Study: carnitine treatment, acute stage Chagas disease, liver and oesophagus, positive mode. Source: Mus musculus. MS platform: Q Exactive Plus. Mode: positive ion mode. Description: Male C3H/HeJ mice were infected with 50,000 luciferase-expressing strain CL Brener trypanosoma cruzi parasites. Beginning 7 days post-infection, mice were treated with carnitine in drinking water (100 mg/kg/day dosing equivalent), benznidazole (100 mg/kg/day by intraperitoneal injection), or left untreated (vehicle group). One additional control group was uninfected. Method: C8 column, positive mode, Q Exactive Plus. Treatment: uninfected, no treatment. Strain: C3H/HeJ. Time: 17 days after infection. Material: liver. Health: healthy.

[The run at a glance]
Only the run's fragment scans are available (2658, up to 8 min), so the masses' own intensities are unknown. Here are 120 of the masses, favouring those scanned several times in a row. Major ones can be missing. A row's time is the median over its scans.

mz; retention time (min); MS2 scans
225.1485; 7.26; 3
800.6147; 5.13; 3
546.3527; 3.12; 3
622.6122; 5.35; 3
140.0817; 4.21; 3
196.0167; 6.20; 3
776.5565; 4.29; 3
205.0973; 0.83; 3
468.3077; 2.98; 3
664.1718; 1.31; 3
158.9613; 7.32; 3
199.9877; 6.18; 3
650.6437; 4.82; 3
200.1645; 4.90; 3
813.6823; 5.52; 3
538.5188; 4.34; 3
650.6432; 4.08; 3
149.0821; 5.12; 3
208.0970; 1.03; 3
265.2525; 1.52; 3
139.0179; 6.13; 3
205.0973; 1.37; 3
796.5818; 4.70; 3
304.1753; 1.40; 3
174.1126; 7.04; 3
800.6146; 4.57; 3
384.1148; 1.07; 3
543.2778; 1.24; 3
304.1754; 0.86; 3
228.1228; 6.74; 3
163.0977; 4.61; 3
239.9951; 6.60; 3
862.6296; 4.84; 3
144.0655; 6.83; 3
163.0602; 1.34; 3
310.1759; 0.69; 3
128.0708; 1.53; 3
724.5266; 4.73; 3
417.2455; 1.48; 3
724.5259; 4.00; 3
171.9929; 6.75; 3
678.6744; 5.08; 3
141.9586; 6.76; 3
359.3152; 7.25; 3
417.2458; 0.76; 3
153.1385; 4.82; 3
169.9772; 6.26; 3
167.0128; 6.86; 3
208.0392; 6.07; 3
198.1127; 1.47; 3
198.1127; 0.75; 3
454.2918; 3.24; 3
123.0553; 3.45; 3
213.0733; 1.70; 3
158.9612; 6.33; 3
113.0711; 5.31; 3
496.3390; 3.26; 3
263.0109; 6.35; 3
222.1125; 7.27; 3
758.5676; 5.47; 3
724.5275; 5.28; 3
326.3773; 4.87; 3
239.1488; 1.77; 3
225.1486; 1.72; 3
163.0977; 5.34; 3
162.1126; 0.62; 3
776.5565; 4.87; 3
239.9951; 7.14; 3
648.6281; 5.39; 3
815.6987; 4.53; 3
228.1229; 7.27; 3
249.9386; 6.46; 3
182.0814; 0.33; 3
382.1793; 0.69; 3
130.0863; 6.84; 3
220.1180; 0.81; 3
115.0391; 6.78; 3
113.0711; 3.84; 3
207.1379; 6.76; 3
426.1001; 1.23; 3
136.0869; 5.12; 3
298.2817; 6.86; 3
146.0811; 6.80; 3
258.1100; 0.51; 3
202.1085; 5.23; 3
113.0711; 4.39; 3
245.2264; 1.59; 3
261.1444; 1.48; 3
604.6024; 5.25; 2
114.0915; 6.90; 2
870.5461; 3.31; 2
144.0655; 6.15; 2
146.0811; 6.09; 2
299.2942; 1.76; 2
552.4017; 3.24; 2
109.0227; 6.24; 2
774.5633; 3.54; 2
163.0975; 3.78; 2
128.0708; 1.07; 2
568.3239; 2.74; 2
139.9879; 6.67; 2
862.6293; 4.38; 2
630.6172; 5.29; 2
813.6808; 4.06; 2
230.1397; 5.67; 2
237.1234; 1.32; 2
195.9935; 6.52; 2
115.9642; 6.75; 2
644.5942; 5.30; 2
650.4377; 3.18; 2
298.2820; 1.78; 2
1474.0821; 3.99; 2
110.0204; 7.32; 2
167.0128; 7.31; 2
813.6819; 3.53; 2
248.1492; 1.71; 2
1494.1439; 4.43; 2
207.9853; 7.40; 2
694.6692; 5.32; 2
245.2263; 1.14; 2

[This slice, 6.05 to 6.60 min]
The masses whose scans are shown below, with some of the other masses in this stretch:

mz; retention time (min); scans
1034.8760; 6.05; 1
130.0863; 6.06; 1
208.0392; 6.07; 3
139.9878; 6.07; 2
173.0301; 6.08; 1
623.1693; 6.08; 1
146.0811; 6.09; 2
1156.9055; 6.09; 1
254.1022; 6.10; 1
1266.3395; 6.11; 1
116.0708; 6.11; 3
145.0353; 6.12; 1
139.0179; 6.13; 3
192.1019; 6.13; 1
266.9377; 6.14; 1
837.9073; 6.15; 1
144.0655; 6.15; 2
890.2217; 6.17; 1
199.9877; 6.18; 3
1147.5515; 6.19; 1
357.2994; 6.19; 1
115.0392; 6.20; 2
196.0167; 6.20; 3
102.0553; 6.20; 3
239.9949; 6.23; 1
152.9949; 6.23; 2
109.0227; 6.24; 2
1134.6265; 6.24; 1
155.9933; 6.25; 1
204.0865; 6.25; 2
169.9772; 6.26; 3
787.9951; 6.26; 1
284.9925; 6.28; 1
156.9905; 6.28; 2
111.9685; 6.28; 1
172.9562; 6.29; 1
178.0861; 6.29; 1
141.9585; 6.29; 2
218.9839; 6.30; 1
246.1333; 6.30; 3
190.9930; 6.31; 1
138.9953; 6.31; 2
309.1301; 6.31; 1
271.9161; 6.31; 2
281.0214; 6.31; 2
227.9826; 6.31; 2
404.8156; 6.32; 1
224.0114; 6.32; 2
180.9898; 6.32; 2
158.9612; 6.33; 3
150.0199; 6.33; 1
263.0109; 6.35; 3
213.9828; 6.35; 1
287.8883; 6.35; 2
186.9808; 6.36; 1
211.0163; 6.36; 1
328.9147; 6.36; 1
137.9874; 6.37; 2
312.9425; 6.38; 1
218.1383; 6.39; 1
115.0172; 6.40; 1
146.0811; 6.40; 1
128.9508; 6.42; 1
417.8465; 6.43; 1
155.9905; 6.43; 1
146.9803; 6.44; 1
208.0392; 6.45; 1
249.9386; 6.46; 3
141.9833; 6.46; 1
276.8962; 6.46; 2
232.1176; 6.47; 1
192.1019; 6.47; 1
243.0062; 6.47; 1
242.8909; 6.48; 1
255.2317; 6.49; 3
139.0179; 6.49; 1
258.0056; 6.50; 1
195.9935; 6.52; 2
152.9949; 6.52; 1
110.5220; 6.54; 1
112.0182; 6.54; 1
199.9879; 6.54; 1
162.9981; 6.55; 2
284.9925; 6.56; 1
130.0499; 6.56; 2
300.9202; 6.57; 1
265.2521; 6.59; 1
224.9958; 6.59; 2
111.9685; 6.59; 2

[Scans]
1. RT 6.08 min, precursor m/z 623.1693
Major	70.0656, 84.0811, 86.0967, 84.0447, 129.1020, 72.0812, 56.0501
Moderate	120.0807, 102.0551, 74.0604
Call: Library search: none. No formula scored well. Low-mass fragments fit 120.0807 C8H10N+, 102.0551 C4H8NO2+, 86.0967 C5H12N+, 84.0811 C5H10N+, 84.0447 C4H6NO+, 74.0604 C3H8NO+, 72.0812 C4H10N+, 70.0656 C4H8N+, 56.0501 C3H6N+. Often a marker: 120.0807 (phenylalanine immonium), 86.0967 (leucine or isoleucine immonium), 84.0811 (lysine or pipecolate immonium); isomers are possible.

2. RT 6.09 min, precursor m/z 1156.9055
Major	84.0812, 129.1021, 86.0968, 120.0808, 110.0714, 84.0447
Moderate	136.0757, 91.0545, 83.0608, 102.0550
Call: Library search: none. No formula scored well. Low-mass fragments fit 120.0808 C8H10N+, 110.0714 C5H8N3+, 102.0550 C4H8NO2+, 91.0545 C7H7+, 86.0968 C5H12N+, 84.0812 C5H10N+, 84.0447 C4H6NO+, 83.0608 C4H7N2+. Often a marker: 120.0808 (phenylalanine immonium), 110.0714 (histidine immonium), 86.0968 (leucine or isoleucine immonium); isomers are possible.

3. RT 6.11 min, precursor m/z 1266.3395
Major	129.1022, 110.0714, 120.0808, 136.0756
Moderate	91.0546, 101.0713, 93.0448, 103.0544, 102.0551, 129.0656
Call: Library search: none. No formula scored well. Low-mass fragments fit 129.0656 C5H9N2O2+, 120.0808 C8H10N+, 110.0714 C5H8N3+, 103.0544 C8H7+, 102.0551 C4H8NO2+, 101.0713 C4H9N2O+, 93.0448 C5H5N2+, 91.0546 C7H7+. Often a marker: 120.0808 (phenylalanine immonium), 110.0714 (histidine immonium), 91.0546 (benzyl or tropylium); isomers are possible.

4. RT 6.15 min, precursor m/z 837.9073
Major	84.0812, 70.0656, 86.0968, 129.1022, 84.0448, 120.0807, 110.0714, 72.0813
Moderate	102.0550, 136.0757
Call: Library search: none. No formula scored well. Low-mass fragments fit 120.0807 C8H10N+, 110.0714 C5H8N3+, 102.0550 C4H8NO2+, 86.0968 C5H12N+, 84.0812 C5H10N+, 84.0448 C4H6NO+, 72.0813 C4H10N+, 70.0656 C4H8N+. Often a marker: 120.0807 (phenylalanine immonium), 110.0714 (histidine immonium), 86.0968 (leucine or isoleucine immonium); isomers are possible.

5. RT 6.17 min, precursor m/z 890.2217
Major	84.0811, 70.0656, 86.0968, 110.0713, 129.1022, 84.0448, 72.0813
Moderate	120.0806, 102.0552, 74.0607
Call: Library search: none. No formula scored well. Low-mass fragments fit 120.0806 C8H10N+, 110.0713 C5H8N3+, 102.0552 C4H8NO2+, 86.0968 C5H12N+, 84.0811 C5H10N+, 84.0448 C4H6NO+, 74.0607 C3H8NO+, 72.0813 C4H10N+, 70.0656 C4H8N+. Often a marker: 120.0806 (phenylalanine immonium), 110.0713 (histidine immonium), 86.0968 (leucine or isoleucine immonium); isomers are possible.

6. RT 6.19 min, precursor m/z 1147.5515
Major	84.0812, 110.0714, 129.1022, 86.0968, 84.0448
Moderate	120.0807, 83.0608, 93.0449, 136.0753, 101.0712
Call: Best ion formula, uncertain: C53H75N14O15+. Confidence 0.68. Likely class: Polypeptides.
Assigned peaks:
- 136.0753: C8H10NO+
- 129.1022: C6H13N2O+
- 120.0807: C8H10N+
- 110.0714: C5H8N3+
- 101.0712: C4H9N2O+
- 93.0449: C5H5N2+
- 86.0968: C5H12N+
- 84.0812: C5H10N+
- 84.0448: C4H6NO+
- 83.0608: C4H7N2+

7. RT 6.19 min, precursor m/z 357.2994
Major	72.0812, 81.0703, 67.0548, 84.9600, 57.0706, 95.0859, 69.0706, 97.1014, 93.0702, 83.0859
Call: Ion formula C21H41O4+; adduct and structure open. Confidence 1.00.
Assigned peaks:
- 97.1014: C7H13+
- 95.0859: C7H11+
- 93.0702: C7H9+
- 83.0859: C6H11+
- 81.0703: C6H9+
- 69.0706: C5H9+
- 67.0548: C5H7+
- 57.0706: C4H9+

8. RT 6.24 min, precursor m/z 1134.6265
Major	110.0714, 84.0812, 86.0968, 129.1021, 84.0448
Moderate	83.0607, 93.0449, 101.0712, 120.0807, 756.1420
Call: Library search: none. No formula scored well. Low-mass fragments fit 120.0807 C8H10N+, 110.0714 C5H8N3+, 101.0712 C4H9N2O+, 93.0449 C5H5N2+, 86.0968 C5H12N+, 84.0812 C5H10N+, 84.0448 C4H6NO+, 83.0607 C4H7N2+. Often a marker: 110.0714 (histidine immonium), 86.0968 (leucine or isoleucine immonium), 84.0812 (lysine or pipecolate immonium); isomers are possible.

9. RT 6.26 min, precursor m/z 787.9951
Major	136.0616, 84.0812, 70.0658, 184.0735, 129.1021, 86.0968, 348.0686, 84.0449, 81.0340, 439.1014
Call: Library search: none. No formula scored well. Low-mass fragments fit 86.0968 C5H12N+, 84.0812 C5H10N+, 84.0449 C4H6NO+, 81.0340 C5H5O+, 70.0658 C4H8N+. Often a marker: 84.0812 (lysine or pipecolate immonium), 84.0449 (glutamate or glutamine fragment), 70.0658 (proline immonium); isomers are possible.

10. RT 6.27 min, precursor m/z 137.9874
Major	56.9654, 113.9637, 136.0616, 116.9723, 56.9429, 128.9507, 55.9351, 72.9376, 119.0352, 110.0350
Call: Likely inorganic or metal-containing ion. This scan alone may not settle the call. Confidence 0.78.

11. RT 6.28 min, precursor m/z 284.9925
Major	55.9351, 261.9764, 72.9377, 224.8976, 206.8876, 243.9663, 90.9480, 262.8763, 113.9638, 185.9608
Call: Likely inorganic or metal-containing ion. Confidence 0.80.

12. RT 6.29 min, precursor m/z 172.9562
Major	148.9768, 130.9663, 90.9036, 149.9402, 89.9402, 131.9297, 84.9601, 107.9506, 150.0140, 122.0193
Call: Likely inorganic or metal-containing ion. Confidence 0.80.

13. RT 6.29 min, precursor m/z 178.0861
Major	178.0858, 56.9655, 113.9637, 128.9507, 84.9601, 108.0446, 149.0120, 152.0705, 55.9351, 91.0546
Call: Best ion formula, uncertain: C10H12NO2+. Some main peaks are unassigned, so the spectrum may be mixed.

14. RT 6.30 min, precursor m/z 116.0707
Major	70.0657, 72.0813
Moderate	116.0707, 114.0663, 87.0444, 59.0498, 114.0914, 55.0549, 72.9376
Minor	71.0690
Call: [M+H]+ of C5H9NO2; best candidate, uncertain: Proline, O=C(O)C1CCCN1. Confidence 0.68. Likely class: Carboxylic acids and derivatives.
Chance of each structure for C5H9NO2 [M+H]+:
- Proline, O=C(O)C1CCCN1: 68%
- 2-imino-3-methylbutanoic acid, CC(C)C(=N)C(=O)O: 4%
- 2-(prop-1-enylamino)acetic acid, CC=CNCC(=O)O: 3%
- other: 25%
Assigned peaks:
- 116.0707: C5H10NO2+ precursor
- 87.0444: C4H7O2+
- 72.0813: C4H10N+
- 70.0657: C4H8N+
- 59.0498: C3H7O+
- 55.0549: C4H7+

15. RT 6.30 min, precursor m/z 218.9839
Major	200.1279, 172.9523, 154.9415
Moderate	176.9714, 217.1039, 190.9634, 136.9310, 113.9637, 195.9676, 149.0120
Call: Likely inorganic or metal-containing ion. This scan alone may not settle the call. Confidence 0.78.

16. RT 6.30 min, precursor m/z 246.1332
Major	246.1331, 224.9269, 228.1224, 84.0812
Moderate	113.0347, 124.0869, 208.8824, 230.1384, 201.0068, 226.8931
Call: Best ion formula, uncertain: C11H20NO5+. This spectrum alone may not be enough to confirm it.

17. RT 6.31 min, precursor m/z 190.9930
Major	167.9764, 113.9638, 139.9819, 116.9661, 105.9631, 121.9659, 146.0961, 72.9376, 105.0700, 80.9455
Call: Likely inorganic or metal-containing ion. Confidence 0.65.

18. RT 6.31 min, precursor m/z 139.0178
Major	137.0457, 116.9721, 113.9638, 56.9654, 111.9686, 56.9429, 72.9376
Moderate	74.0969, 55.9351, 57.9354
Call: Likely inorganic or metal-containing ion. This scan alone may not settle the call. Confidence 0.78.

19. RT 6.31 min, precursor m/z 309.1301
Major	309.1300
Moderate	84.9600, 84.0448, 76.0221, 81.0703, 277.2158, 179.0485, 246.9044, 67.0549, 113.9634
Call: Best ion formula, uncertain: C12H17N6O4+. Another ion of the same compound would help confirm this. Confidence 0.71.
Assigned peaks:
- 309.1300: C12H17N6O4+ precursor
- 84.0448: C4H6NO+
- 81.0703: C6H9+
- 67.0549: C5H7+

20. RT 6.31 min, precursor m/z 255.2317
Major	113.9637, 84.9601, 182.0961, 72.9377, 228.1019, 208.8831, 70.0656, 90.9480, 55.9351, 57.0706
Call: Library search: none. No formula scored well. Low-mass fragments fit 57.0706 C4H9+.

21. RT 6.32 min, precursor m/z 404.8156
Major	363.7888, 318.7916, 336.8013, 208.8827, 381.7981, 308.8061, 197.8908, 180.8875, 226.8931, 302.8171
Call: Likely inorganic or metal-containing ion. Confidence 0.65.

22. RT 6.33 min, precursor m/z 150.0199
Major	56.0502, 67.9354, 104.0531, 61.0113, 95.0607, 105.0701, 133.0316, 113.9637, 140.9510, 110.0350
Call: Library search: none. No formula scored well.

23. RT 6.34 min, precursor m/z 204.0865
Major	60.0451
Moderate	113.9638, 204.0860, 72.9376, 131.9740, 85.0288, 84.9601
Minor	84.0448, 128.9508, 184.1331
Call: Ion formula C8H14NO5+; adduct and structure open. This scan alone may not settle the call. Confidence 0.97.
Chance of each structure:
- N-Acetyl-glucopyranosylamine, CC(=O)NC1OC(CO)C(O)C(O)C1O as [M+H-H2O]+: 7%
- CC1=NC2C(O1)OC(CO)C(O)C2O as [M+H]+: 3%
- CC(=O)NC1C2OCC(O2)C(O)C1O as [M+H]+: 3%
- other: 87%
Assigned peaks:
- 204.0860: C8H14NO5+ precursor
- 85.0288: C4H5O2+
- 84.0448: C4H6NO+
- 60.0451: C2H6NO+

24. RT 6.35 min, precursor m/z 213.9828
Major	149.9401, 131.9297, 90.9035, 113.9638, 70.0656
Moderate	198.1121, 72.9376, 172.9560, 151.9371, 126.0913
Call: Likely inorganic or metal-containing ion. This scan alone may not settle the call. Confidence 0.78.

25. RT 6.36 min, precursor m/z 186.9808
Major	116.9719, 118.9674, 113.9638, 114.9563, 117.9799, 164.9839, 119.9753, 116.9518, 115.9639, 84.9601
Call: Likely inorganic or metal-containing ion. Confidence 0.65.

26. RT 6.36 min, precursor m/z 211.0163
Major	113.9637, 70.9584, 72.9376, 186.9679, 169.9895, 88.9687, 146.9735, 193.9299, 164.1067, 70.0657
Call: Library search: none. No formula scored well.

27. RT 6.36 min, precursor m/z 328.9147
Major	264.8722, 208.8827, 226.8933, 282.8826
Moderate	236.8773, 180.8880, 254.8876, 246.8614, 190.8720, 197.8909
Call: Likely inorganic or metal-containing ion. Confidence 0.80.

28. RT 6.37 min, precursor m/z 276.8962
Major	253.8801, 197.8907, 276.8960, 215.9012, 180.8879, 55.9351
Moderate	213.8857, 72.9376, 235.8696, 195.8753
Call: Likely inorganic or metal-containing ion. Confidence 0.80.

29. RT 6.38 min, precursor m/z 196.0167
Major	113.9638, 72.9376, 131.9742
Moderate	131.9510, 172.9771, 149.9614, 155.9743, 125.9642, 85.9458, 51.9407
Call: Likely inorganic or metal-containing ion. Confidence 0.80.

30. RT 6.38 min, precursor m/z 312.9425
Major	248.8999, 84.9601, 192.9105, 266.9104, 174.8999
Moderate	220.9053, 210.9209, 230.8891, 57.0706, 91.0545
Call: Likely inorganic or metal-containing ion. Confidence 0.80.

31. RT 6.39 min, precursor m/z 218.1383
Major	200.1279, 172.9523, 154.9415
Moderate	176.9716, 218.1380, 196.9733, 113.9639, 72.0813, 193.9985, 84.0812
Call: Best ion formula, uncertain: C10H20NO4+. Some main peaks are unassigned, so the spectrum may be mixed.

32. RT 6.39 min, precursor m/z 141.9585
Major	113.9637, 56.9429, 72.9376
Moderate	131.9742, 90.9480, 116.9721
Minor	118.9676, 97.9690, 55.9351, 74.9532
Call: Likely inorganic or metal-containing ion. Confidence 0.80.

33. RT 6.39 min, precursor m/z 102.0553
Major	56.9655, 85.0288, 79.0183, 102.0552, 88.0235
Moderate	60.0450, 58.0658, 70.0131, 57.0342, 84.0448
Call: Best ion formula, uncertain: C4H8NO2+. Some main peaks are unassigned, so the spectrum may be mixed.

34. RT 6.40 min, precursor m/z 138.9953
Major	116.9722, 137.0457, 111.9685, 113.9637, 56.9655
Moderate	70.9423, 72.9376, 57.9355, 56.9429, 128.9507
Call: Likely inorganic or metal-containing ion. This scan alone may not settle the call. Confidence 0.78.

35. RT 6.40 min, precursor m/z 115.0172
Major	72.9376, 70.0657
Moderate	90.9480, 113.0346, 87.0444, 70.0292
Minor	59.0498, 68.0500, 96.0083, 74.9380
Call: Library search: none. No formula scored well.

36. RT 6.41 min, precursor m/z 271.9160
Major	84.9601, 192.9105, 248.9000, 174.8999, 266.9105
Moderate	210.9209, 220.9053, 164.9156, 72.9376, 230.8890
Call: Likely inorganic or metal-containing ion. Confidence 0.80.

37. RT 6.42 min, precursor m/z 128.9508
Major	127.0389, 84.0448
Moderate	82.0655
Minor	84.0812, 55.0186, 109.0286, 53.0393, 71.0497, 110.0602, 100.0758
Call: Best ion formula, uncertain: C2H3Cl2O2+. This spectrum alone may not be enough to confirm it. Some main peaks are unassigned, so the spectrum may be mixed.

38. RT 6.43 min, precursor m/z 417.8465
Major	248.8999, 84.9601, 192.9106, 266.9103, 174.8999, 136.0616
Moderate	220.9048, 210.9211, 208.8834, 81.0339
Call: Likely inorganic or metal-containing ion. Confidence 0.80.

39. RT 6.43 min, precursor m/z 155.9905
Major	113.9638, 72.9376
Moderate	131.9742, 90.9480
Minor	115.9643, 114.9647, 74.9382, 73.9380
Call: Likely inorganic or metal-containing ion. Confidence 0.80.

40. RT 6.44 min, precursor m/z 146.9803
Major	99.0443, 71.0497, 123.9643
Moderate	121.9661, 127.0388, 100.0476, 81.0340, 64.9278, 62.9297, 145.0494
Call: Likely inorganic or metal-containing ion. This scan alone may not settle the call. Confidence 0.74.

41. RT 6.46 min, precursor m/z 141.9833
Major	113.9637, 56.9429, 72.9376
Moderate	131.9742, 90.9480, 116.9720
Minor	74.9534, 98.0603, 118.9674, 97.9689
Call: Likely inorganic or metal-containing ion. Confidence 0.80.

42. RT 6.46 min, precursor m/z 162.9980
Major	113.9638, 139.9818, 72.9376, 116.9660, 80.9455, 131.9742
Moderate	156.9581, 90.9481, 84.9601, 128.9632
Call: Likely inorganic or metal-containing ion. This scan alone may not settle the call. Confidence 0.78.

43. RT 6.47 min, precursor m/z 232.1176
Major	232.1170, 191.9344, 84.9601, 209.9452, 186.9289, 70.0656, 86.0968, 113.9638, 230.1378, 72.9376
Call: Best ion formula, uncertain: C10H18NO5+. Another ion of the same compound would help confirm this. Some main peaks are unassigned, so the spectrum may be mixed.

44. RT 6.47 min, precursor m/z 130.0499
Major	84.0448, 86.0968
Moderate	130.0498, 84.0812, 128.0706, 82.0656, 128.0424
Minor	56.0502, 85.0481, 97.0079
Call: [M+H]+ of C5H7NO3; probably Pyroglutamic acid, O=C1CCC(C(=O)O)N1 or a near isomer. Confidence 0.77. Likely class: Carboxylic acids and derivatives.
Chance of each structure for C5H7NO3 [M+H]+:
- Pyroglutamic acid, O=C1CCC(C(=O)O)N1: 41%
- 4-hydroxy-2,3-dihydro-1H-pyrrole-2-carboxylic acid, O=C(O)C1CC(O)=CN1: 3%
- other: 56%
Assigned peaks:
- 130.0498: C5H8NO3+ precursor
- 84.0448: C4H6NO+
- 56.0502: C3H6N+

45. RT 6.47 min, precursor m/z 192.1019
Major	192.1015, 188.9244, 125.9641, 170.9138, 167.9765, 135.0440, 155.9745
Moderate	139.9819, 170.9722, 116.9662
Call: Best ion formula, uncertain: C11H14NO2+. Another ion of the same compound would help confirm this. Some main peaks are unassigned, so the spectrum may be mixed.

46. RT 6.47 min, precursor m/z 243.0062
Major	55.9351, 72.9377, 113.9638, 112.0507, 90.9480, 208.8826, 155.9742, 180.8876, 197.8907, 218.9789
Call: Likely inorganic or metal-containing ion. Confidence 0.80.

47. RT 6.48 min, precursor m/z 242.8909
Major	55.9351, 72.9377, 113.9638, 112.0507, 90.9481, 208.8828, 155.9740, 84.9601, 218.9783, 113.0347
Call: Likely inorganic or metal-containing ion. Confidence 0.80.

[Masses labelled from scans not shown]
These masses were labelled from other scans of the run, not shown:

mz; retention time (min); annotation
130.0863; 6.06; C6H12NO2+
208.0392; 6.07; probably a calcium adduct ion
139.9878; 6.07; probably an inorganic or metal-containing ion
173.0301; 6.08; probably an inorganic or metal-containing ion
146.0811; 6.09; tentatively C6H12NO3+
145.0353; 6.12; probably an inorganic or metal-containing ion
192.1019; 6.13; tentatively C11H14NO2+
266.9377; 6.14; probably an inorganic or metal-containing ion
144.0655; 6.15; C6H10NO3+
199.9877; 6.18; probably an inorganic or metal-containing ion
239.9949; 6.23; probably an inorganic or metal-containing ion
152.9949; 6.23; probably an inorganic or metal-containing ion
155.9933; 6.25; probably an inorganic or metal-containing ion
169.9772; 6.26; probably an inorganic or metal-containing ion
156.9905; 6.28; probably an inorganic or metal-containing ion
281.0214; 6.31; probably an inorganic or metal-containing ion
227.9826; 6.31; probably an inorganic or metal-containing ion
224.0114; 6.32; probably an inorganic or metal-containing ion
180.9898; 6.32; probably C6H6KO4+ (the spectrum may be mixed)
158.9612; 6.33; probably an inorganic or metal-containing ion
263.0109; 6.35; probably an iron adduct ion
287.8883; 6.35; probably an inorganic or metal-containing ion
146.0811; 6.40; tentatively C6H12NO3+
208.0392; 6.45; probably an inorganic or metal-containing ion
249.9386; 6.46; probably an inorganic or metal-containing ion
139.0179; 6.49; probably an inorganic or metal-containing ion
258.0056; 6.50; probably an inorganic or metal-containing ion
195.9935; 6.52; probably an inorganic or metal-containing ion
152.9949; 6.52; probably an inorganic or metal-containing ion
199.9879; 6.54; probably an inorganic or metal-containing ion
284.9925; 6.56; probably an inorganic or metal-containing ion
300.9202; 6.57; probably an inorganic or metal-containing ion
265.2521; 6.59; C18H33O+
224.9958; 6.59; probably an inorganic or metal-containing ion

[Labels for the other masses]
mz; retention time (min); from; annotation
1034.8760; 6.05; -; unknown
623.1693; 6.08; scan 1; unknown
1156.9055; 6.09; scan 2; unknown
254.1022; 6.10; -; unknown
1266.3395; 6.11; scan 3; unknown
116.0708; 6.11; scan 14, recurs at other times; tentatively Proline, C5H9NO2 [M+H]+ (perhaps background, or a peak's tail)
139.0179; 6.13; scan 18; probably an inorganic or metal-containing ion
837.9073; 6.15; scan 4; unknown
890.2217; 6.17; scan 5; unknown
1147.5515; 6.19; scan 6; tentatively C53H75N14O15+
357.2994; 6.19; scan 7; C21H41O4+
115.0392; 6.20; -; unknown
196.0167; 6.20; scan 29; probably an inorganic or metal-containing ion
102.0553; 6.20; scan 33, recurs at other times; tentatively C4H8NO2+ (the spectrum may be mixed) (perhaps background, or a peak's tail)
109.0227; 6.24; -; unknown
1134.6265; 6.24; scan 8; unknown
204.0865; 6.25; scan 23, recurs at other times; probably C8H14NO5+ (perhaps background, or a peak's tail)
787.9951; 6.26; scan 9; unknown
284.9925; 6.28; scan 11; probably an inorganic or metal-containing ion
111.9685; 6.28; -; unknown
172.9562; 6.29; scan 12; probably an inorganic or metal-containing ion
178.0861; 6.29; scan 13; tentatively C10H12NO2+ (the spectrum may be mixed)
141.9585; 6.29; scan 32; probably an inorganic or metal-containing ion
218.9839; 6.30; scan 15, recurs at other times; probably an inorganic or metal-containing ion (perhaps background, or a peak's tail)
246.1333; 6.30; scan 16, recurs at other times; tentatively C11H20NO5+ (perhaps background, or a peak's tail)
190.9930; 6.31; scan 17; probably an inorganic or metal-containing ion
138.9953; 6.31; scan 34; probably an inorganic or metal-containing ion
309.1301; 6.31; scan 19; tentatively C12H17N6O4+
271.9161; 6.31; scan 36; probably an inorganic or metal-containing ion
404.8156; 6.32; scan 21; probably an inorganic or metal-containing ion
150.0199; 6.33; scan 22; unknown
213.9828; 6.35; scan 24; probably an inorganic or metal-containing ion
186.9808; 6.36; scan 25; probably an inorganic or metal-containing ion
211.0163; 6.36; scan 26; unknown
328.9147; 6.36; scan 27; probably an inorganic or metal-containing ion
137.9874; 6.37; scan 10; probably an inorganic or metal-containing ion
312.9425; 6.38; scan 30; probably an inorganic or metal-containing ion
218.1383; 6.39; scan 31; tentatively C10H20NO4+ (the spectrum may be mixed)
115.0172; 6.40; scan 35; unknown
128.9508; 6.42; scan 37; tentatively C2H3Cl2O2+ (the spectrum may be mixed)
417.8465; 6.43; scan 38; probably an inorganic or metal-containing ion
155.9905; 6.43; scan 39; probably an inorganic or metal-containing ion
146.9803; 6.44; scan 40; probably an inorganic or metal-containing ion
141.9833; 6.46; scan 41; probably an inorganic or metal-containing ion
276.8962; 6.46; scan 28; probably an inorganic or metal-containing ion
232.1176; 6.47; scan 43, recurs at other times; tentatively C10H18NO5+ (the spectrum may be mixed) (perhaps background, or a peak's tail)
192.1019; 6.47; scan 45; tentatively C11H14NO2+ (the spectrum may be mixed)
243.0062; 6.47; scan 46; probably an inorganic or metal-containing ion
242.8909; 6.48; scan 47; probably an inorganic or metal-containing ion
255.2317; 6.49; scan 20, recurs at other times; unknown (perhaps background, or a peak's tail)
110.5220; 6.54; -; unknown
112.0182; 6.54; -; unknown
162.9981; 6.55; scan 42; probably an inorganic or metal-containing ion
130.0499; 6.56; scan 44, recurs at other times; likely Pyroglutamic acid or an isomer, C5H7NO3 [M+H]+ (perhaps background, or a peak's tail)
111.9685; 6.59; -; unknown